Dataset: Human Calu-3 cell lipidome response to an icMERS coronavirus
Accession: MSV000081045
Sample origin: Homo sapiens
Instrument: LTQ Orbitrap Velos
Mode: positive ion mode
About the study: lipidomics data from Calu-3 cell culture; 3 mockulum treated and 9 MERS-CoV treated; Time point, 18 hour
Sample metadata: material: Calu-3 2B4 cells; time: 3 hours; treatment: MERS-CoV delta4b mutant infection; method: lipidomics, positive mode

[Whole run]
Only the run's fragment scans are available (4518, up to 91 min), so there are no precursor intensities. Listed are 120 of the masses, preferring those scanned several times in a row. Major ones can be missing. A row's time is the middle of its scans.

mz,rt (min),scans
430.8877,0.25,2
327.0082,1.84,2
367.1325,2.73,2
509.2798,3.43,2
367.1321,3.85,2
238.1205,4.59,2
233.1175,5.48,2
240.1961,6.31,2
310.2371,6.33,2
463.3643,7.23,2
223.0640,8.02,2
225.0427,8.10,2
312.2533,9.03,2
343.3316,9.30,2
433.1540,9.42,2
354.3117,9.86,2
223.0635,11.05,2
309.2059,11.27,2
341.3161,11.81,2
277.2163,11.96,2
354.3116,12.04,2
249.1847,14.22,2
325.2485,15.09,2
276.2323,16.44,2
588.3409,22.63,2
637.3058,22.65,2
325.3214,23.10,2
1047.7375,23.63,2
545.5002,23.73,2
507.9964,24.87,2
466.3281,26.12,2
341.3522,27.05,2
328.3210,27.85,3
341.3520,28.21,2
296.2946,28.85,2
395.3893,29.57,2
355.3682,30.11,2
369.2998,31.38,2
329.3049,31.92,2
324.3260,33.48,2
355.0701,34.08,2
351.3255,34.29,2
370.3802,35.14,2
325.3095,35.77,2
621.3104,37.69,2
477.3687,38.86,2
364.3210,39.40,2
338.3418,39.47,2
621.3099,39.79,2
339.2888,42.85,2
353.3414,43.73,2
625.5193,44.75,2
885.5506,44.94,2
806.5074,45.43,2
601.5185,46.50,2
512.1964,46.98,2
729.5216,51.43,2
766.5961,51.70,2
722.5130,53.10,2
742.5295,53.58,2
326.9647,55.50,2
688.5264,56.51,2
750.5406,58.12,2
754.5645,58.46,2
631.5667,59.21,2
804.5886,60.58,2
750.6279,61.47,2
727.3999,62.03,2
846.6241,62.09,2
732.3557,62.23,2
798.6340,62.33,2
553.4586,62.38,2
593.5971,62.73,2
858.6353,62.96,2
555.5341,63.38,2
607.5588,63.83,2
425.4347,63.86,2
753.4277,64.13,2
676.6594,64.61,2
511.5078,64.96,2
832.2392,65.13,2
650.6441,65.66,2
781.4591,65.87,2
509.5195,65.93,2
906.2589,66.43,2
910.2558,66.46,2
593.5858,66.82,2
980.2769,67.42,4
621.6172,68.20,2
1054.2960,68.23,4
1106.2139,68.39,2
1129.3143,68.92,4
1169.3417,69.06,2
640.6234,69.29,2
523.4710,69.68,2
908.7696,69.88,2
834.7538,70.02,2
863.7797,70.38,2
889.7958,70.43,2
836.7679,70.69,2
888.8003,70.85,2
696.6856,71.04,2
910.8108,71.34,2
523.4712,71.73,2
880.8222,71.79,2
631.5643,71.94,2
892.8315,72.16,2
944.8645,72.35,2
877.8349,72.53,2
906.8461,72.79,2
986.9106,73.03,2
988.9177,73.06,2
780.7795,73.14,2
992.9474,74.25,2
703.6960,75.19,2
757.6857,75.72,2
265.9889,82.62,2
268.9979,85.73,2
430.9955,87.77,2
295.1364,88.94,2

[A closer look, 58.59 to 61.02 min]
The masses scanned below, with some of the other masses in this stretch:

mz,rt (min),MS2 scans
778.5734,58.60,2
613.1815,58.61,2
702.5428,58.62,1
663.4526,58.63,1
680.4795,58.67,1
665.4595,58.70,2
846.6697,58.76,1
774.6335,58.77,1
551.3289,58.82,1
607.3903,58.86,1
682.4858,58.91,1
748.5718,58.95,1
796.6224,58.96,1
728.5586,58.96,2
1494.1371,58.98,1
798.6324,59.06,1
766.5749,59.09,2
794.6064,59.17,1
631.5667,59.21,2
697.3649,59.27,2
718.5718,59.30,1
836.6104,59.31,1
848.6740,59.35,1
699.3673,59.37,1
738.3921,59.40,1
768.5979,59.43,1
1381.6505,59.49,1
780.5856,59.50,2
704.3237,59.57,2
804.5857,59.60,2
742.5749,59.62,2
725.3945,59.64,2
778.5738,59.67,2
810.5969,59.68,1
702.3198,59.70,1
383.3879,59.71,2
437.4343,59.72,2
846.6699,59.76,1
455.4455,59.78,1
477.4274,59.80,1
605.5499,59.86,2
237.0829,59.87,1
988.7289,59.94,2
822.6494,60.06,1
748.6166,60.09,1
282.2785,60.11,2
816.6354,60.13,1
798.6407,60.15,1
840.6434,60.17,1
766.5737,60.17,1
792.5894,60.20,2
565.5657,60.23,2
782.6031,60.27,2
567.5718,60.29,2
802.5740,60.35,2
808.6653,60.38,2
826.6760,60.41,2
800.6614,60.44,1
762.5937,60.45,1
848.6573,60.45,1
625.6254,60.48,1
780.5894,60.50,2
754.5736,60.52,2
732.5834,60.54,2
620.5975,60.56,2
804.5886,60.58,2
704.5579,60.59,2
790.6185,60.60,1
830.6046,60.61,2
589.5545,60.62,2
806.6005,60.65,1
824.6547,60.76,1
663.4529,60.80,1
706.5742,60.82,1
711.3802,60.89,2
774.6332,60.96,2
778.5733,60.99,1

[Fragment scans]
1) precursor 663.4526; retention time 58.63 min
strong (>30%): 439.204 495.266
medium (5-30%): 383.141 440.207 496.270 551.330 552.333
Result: Likely Tris(2,4-di-tert-butylphenyl)phosphate, CC(C)(C)c1ccc(OP(=O)(Oc2ccc(C(C)(C)C)cc2C(C)(C)C)Oc2ccc(C(C)(C)C)cc2C(C)(C)C)c(C(C)(C)C)c1 (C42H63O4P, [M+H]+). Likely class: Organic phosphoric acids and derivatives.
Annotated peaks:
  m/z 383.141 C22H24O4P+
  m/z 439.204 C26H32O4P+
  m/z 495.266 C30H40O4P+
  m/z 551.330 C34H48O4P+
Chance of each structure for C42H63O4P [M+H]+:
  0.83 Tris(2,4-di-tert-butylphenyl)phosphate, CC(C)(C)c1ccc(OP(=O)(Oc2ccc(C(C)(C)C)cc2C(C)(C)C)Oc2ccc(C(C)(C)C)cc2C(C)(C)C)c(C(C)(C)C)c1
  0.17 not listed

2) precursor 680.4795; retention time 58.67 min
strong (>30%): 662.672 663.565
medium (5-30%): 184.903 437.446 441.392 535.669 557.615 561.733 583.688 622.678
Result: Best ion formula, uncertain: C42H67NO4P+. This ion alone may not settle the call. Much of the strong signal is not assigned to this ion.

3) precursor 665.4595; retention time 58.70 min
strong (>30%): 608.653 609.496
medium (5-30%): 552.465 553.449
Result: Best ion formula, uncertain: C42H64O4P+. What was isolated is the M+2 isotope of that ion.

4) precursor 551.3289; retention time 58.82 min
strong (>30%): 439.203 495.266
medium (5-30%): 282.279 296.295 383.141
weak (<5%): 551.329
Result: Tentatively bis(2,4-ditert-butylphenyl) phenyl phosphate, CC(C)(C)c1ccc(OP(=O)(Oc2ccccc2)Oc2ccc(C(C)(C)C)cc2C(C)(C)C)c(C(C)(C)C)c1 (C34H47O4P, [M+H]+). Likely class: Organic phosphoric acids and derivatives.
Annotated peaks:
  m/z 383.141 C22H24O4P+
  m/z 439.203 C26H32O4P+
  m/z 495.266 C30H40O4P+ (C4H8 lost)
  m/z 551.329 C34H48O4P+ precursor
Chance of each structure for C34H47O4P [M+H]+:
  0.54 bis(2,4-ditert-butylphenyl) phenyl phosphate, CC(C)(C)c1ccc(OP(=O)(Oc2ccccc2)Oc2ccc(C(C)(C)C)cc2C(C)(C)C)c(C(C)(C)C)c1
  0.46 not listed

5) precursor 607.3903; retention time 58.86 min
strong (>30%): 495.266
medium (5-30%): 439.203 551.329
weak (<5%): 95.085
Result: Likely formula C38H55O4P ([M+H]+, ion C38H56O4P+). Likely class: Organic phosphoric acids and derivatives.
Annotated peaks:
  m/z 95.085 C7H11+
  m/z 439.203 C26H32O4P+
  m/z 495.266 C30H40O4P+
  m/z 551.329 C34H48O4P+ (C4H8 lost)
Chance of each structure for C38H55O4P [M+H]+:
  0.16 CC(C)(C)c1ccc(OP(=O)(Oc2ccc(C(C)(C)C)cc2C(C)(C)C)Oc2ccc(C(C)(C)C)cc2C(C)(C)C)cc1 (in silico)
  0.04 (2-tert-butylphenyl) bis(2,4-ditert-butylphenyl) phosphate, CC(C)(C)c1ccc(OP(=O)(Oc2ccccc2C(C)(C)C)Oc2ccc(C(C)(C)C)cc2C(C)(C)C)c(C(C)(C)C)c1
  0.80 not listed

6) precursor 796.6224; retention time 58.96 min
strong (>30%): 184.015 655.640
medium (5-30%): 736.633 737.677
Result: Best ion formula, uncertain: C46H87NO7P+. This scan alone may not settle the call.
Annotated peaks:
  m/z 655.640 C45H83O2+

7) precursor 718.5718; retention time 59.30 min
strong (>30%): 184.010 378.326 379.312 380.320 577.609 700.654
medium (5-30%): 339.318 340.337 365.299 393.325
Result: Best ion formula, uncertain: C40H81NO7P+. This scan alone may not settle the call.
Annotated peaks:
  m/z 393.325 C24H43NO3+•

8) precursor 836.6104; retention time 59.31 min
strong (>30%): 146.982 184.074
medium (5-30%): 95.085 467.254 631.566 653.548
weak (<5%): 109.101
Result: Tentatively the lipid PC 38:2 (C46H88NO8P, [M+Na]+). This scan alone may not settle the call.
Annotated peaks:
  m/z 95.085 C7H11+
  m/z 109.101 C8H13+
  m/z 146.982 C2H5NaO4P+
  m/z 467.254 C23H41NaO6P+

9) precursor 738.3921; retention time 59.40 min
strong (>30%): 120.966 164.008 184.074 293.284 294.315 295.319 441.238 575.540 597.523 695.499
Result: Unassigned.

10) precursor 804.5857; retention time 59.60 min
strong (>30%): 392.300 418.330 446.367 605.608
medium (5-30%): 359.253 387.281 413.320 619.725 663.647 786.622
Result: Ion formula C47H83NO7P+; adduct and structure open. This scan alone may not settle the call.

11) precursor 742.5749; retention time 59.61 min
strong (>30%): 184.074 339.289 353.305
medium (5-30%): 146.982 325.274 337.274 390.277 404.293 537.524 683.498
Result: Best ion formula, uncertain: C42H81NO7P+.
Annotated peaks:
  m/z 184.074 C5H15NO4P+
  m/z 325.274 C20H37O3+
  m/z 337.274 C21H37O3+
  m/z 339.289 C21H39O3+
  m/z 353.305 C22H41O3+
  m/z 390.277 C20H41NO4P+
  m/z 404.293 C21H43NO4P+
  m/z 537.524 C35H69O3+

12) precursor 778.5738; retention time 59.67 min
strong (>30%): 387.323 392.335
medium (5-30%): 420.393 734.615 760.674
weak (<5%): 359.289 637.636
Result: Ion formula C45H81NO7P+; adduct and structure open. This scan alone may not settle the call.

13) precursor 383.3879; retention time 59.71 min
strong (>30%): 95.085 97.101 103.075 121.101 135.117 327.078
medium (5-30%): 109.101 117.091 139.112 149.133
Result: Likely formula C25H50O2 ([M+H]+, ion C25H51O2+). Likely class: Fatty Acyls.
Annotated peaks:
  m/z 95.085 C7H11+
  m/z 97.101 C7H13+
  m/z 103.075 C5H11O2+
  m/z 109.101 C8H13+
  m/z 117.091 C6H13O2+
  m/z 121.101 C9H13+
  m/z 135.117 C10H15+
  m/z 139.112 C9H15O+
  m/z 149.133 C11H17+
Chance of each structure for C25H50O2 [M+H]+:
  0.38 Methyl tetracosanoate, CCCCCCCCCCCCCCCCCCCCCCCC(=O)OC
  0.62 not listed

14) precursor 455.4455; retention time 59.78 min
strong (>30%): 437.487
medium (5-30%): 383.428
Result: Best ion formula, uncertain: C29H59O3+. This scan alone may not settle the call. Much of the strong signal is not assigned to this ion.

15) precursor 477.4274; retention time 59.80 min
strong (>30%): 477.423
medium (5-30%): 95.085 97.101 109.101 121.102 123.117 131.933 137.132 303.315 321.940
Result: Fragments with one fitting formula: 123.117 C9H15+, 109.101 C8H13+, 97.101 C7H13+, 95.085 C7H11+.

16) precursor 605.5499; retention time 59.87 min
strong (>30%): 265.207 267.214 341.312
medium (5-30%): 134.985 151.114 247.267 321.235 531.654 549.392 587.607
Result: Best ion formula, uncertain: C39H73O4+.

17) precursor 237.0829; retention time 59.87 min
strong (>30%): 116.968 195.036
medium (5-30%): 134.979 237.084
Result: Reads as inorganic or metal-containing ion.

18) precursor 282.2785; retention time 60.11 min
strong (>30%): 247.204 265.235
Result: Best ion formula, uncertain: C18H36NO+. Much of the strong signal is not assigned to this ion.

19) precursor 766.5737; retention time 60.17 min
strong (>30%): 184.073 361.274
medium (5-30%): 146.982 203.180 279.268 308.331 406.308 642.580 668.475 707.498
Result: Best ion formula, uncertain: C44H81NO7P+. Likely class: Glycerophospholipids.
Annotated peaks:
  m/z 184.073 C5H15NO4P+
  m/z 203.180 C15H23+
  m/z 279.268 C19H35O+
  m/z 308.331 C21H42N+
  m/z 361.274 C23H37O3+
  m/z 406.308 C21H45NO4P+

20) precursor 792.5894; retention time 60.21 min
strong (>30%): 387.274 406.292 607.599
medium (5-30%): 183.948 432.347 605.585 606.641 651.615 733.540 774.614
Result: Best ion formula, uncertain: C46H83NO7P+.

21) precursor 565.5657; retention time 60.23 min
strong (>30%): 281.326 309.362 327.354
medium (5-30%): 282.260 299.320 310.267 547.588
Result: Ion formula C36H73N2O2+; adduct and structure open. This scan alone may not settle the call. Much of the strong signal is not assigned to this ion.

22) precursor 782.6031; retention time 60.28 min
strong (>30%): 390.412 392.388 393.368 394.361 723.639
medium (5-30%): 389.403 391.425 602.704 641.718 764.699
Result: Best ion formula, uncertain: C45H85NO7P+. This scan alone may not settle the call.

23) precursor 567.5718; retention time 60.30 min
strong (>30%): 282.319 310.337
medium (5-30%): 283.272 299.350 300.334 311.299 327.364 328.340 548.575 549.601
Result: Best ion formula, uncertain: C36H73N2O2+. What was isolated is the M+2 isotope of that ion.

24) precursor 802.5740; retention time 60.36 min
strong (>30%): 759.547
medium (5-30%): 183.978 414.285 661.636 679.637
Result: Best ion formula, uncertain: C45H82NNaO7P+. This scan alone may not settle the call.

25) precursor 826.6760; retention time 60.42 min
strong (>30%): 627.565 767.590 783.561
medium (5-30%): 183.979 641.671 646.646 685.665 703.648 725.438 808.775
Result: Best ion formula, uncertain: C48H92NO9+. This scan alone may not settle the call.

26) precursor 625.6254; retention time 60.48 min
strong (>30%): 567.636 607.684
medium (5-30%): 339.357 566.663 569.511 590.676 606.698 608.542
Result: Reads as inorganic or metal-containing ion.

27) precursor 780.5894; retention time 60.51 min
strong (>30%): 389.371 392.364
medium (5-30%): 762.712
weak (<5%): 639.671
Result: Best ion formula, uncertain: C45H83NO7P+.

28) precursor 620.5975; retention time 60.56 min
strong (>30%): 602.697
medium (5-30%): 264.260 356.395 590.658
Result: Reads as inorganic or metal-containing ion.

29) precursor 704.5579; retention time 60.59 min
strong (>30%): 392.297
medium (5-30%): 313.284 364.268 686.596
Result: Ion formula C39H79NO7P+; adduct and structure open. This scan alone may not settle the call. Much of the strong signal is not assigned to this ion.

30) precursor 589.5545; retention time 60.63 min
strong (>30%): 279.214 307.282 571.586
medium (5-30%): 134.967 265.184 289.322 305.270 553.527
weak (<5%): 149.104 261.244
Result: Ion formula C39H73O3+; adduct and structure open. This scan alone may not settle the call. Much of the strong signal is not assigned to this ion.

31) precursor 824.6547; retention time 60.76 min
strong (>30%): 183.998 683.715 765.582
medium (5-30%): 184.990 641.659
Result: Best ion formula, uncertain: C48H91NO7P+. This scan alone may not settle the call.

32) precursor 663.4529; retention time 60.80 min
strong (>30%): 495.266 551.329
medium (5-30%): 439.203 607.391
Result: [M+H]+ of C42H63O4P; probably Tris(2,4-di-tert-butylphenyl)phosphate, CC(C)(C)c1ccc(OP(=O)(Oc2ccc(C(C)(C)C)cc2C(C)(C)C)Oc2ccc(C(C)(C)C)cc2C(C)(C)C)c(C(C)(C)C)c1 or a near isomer. Likely class: Organic phosphoric acids and derivatives.
Annotated peaks:
  m/z 439.203 C26H32O4P+
  m/z 495.266 C30H40O4P+
  m/z 551.329 C34H48O4P+
  m/z 607.391 C38H56O4P+ (C4H8 lost)
Chance of each structure for C42H63O4P [M+H]+:
  0.40 Tris(2,4-di-tert-butylphenyl)phosphate, CC(C)(C)c1ccc(OP(=O)(Oc2ccc(C(C)(C)C)cc2C(C)(C)C)Oc2ccc(C(C)(C)C)cc2C(C)(C)C)c(C(C)(C)C)c1
  0.04 tris(3,5-ditert-butylphenyl) phosphate, CC(C)(C)c1cc(OP(=O)(Oc2cc(C(C)(C)C)cc(C(C)(C)C)c2)Oc2cc(C(C)(C)C)cc(C(C)(C)C)c2)cc(C(C)(C)C)c1
  0.56 not listed

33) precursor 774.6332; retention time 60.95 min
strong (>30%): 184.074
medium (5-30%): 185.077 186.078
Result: Level 3: PC O-36:1 | C44H88NO7P | [M+H]+. Only the total of carbons and double bonds is known.
Annotated peaks:
  m/z 184.074 C5H15NO4P+

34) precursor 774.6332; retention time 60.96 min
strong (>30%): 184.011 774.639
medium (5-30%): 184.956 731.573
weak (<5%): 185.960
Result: Best ion formula, uncertain: C44H89NO7P+. This ion alone may not settle the call.

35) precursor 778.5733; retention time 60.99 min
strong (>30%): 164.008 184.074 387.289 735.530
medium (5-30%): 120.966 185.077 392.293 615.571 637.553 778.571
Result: Best ion formula, uncertain: C43H82NNaO7P+. Likely class: Glycerophospholipids.
Annotated peaks:
  m/z 164.008 C2H8NNaO4P+
  m/z 387.289 C25H39O3+
  m/z 735.530 C41H77NaO7P+ (C2H5N lost)
  m/z 778.571 C43H82NNaO7P+ precursor

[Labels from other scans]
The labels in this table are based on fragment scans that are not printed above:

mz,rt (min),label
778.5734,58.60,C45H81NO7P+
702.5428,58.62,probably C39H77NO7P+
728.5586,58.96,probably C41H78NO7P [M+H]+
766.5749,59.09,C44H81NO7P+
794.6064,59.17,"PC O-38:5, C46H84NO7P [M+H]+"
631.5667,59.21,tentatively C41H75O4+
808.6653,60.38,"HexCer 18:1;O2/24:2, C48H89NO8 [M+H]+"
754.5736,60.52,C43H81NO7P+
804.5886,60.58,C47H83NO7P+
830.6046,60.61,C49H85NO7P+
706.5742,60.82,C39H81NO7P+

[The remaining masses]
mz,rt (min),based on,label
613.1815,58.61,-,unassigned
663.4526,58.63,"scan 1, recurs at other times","likely Tris(2,4-di-tert-butylphenyl)phosphate, C42H63O4P [M+H]+, usually a lab contaminant (perhaps background, or a peak's tail)"
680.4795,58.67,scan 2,tentatively C42H67NO4P+ (the spectrum may be mixed)
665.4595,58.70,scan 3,perhaps an isotope peak of C42H64O4P+
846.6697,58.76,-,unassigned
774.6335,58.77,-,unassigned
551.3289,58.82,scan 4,"tentatively bis(2,4-ditert-butylphenyl) phenyl phosphate, C34H47O4P [M+H]+, usually a lab contaminant"
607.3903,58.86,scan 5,probably C38H55O4P [M+H]+
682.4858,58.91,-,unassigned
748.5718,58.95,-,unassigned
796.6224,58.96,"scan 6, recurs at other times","tentatively C46H87NO7P+ (perhaps background, or a peak's tail)"
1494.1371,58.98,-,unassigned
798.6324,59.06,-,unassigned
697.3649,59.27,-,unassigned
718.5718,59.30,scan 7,tentatively C40H81NO7P+
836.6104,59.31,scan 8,"tentatively PC 38:2, C46H88NO8P [M+Na]+"
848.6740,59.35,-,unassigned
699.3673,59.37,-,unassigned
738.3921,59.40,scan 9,unassigned
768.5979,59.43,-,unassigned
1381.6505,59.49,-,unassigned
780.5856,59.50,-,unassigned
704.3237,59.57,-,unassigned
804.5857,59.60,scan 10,probably C47H83NO7P+
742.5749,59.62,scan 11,tentatively C42H81NO7P+
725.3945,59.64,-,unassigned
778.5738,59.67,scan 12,probably C45H81NO7P+
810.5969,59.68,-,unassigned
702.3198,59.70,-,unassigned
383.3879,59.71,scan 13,probably C25H50O2 [M+H]+
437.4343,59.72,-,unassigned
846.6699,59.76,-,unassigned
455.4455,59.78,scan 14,tentatively C29H59O3+ (the spectrum may be mixed)
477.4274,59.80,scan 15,unassigned
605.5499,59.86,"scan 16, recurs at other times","tentatively C39H73O4+ (perhaps background, or a peak's tail)"
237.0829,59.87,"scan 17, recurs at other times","probably an inorganic or metal-containing ion (perhaps background, or a peak's tail)"
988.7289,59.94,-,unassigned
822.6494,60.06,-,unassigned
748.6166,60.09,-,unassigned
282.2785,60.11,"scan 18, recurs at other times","tentatively C18H36NO+ (the spectrum may be mixed) (perhaps background, or a peak's tail)"
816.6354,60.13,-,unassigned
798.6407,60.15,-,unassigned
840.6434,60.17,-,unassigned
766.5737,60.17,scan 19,tentatively C44H81NO7P+
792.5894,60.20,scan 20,tentatively C46H83NO7P+
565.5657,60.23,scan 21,probably C36H73N2O2+ (the spectrum may be mixed)
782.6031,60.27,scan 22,tentatively C45H85NO7P+
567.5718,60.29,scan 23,perhaps an isotope peak of C36H73N2O2+
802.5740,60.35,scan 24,tentatively C45H82NNaO7P+
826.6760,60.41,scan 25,tentatively C48H92NO9+
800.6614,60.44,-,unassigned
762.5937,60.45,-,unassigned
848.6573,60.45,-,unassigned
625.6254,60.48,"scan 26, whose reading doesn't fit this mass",unassigned
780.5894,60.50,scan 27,tentatively C45H83NO7P+
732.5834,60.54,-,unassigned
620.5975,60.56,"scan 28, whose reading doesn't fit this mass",unassigned
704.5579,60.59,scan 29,probably C39H79NO7P+ (the spectrum may be mixed)
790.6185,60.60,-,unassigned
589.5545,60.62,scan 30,probably C39H73O3+ (the spectrum may be mixed)
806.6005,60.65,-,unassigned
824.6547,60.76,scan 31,tentatively C48H91NO7P+
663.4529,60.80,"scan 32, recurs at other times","likely Tris(2,4-di-tert-butylphenyl)phosphate or an isomer, C42H63O4P [M+H]+, usually a lab contaminant (perhaps background, or a peak's tail)"
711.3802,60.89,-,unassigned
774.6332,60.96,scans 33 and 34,"PC O-36:1, C44H88NO7P [M+H]+"
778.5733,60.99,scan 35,tentatively C43H82NNaO7P+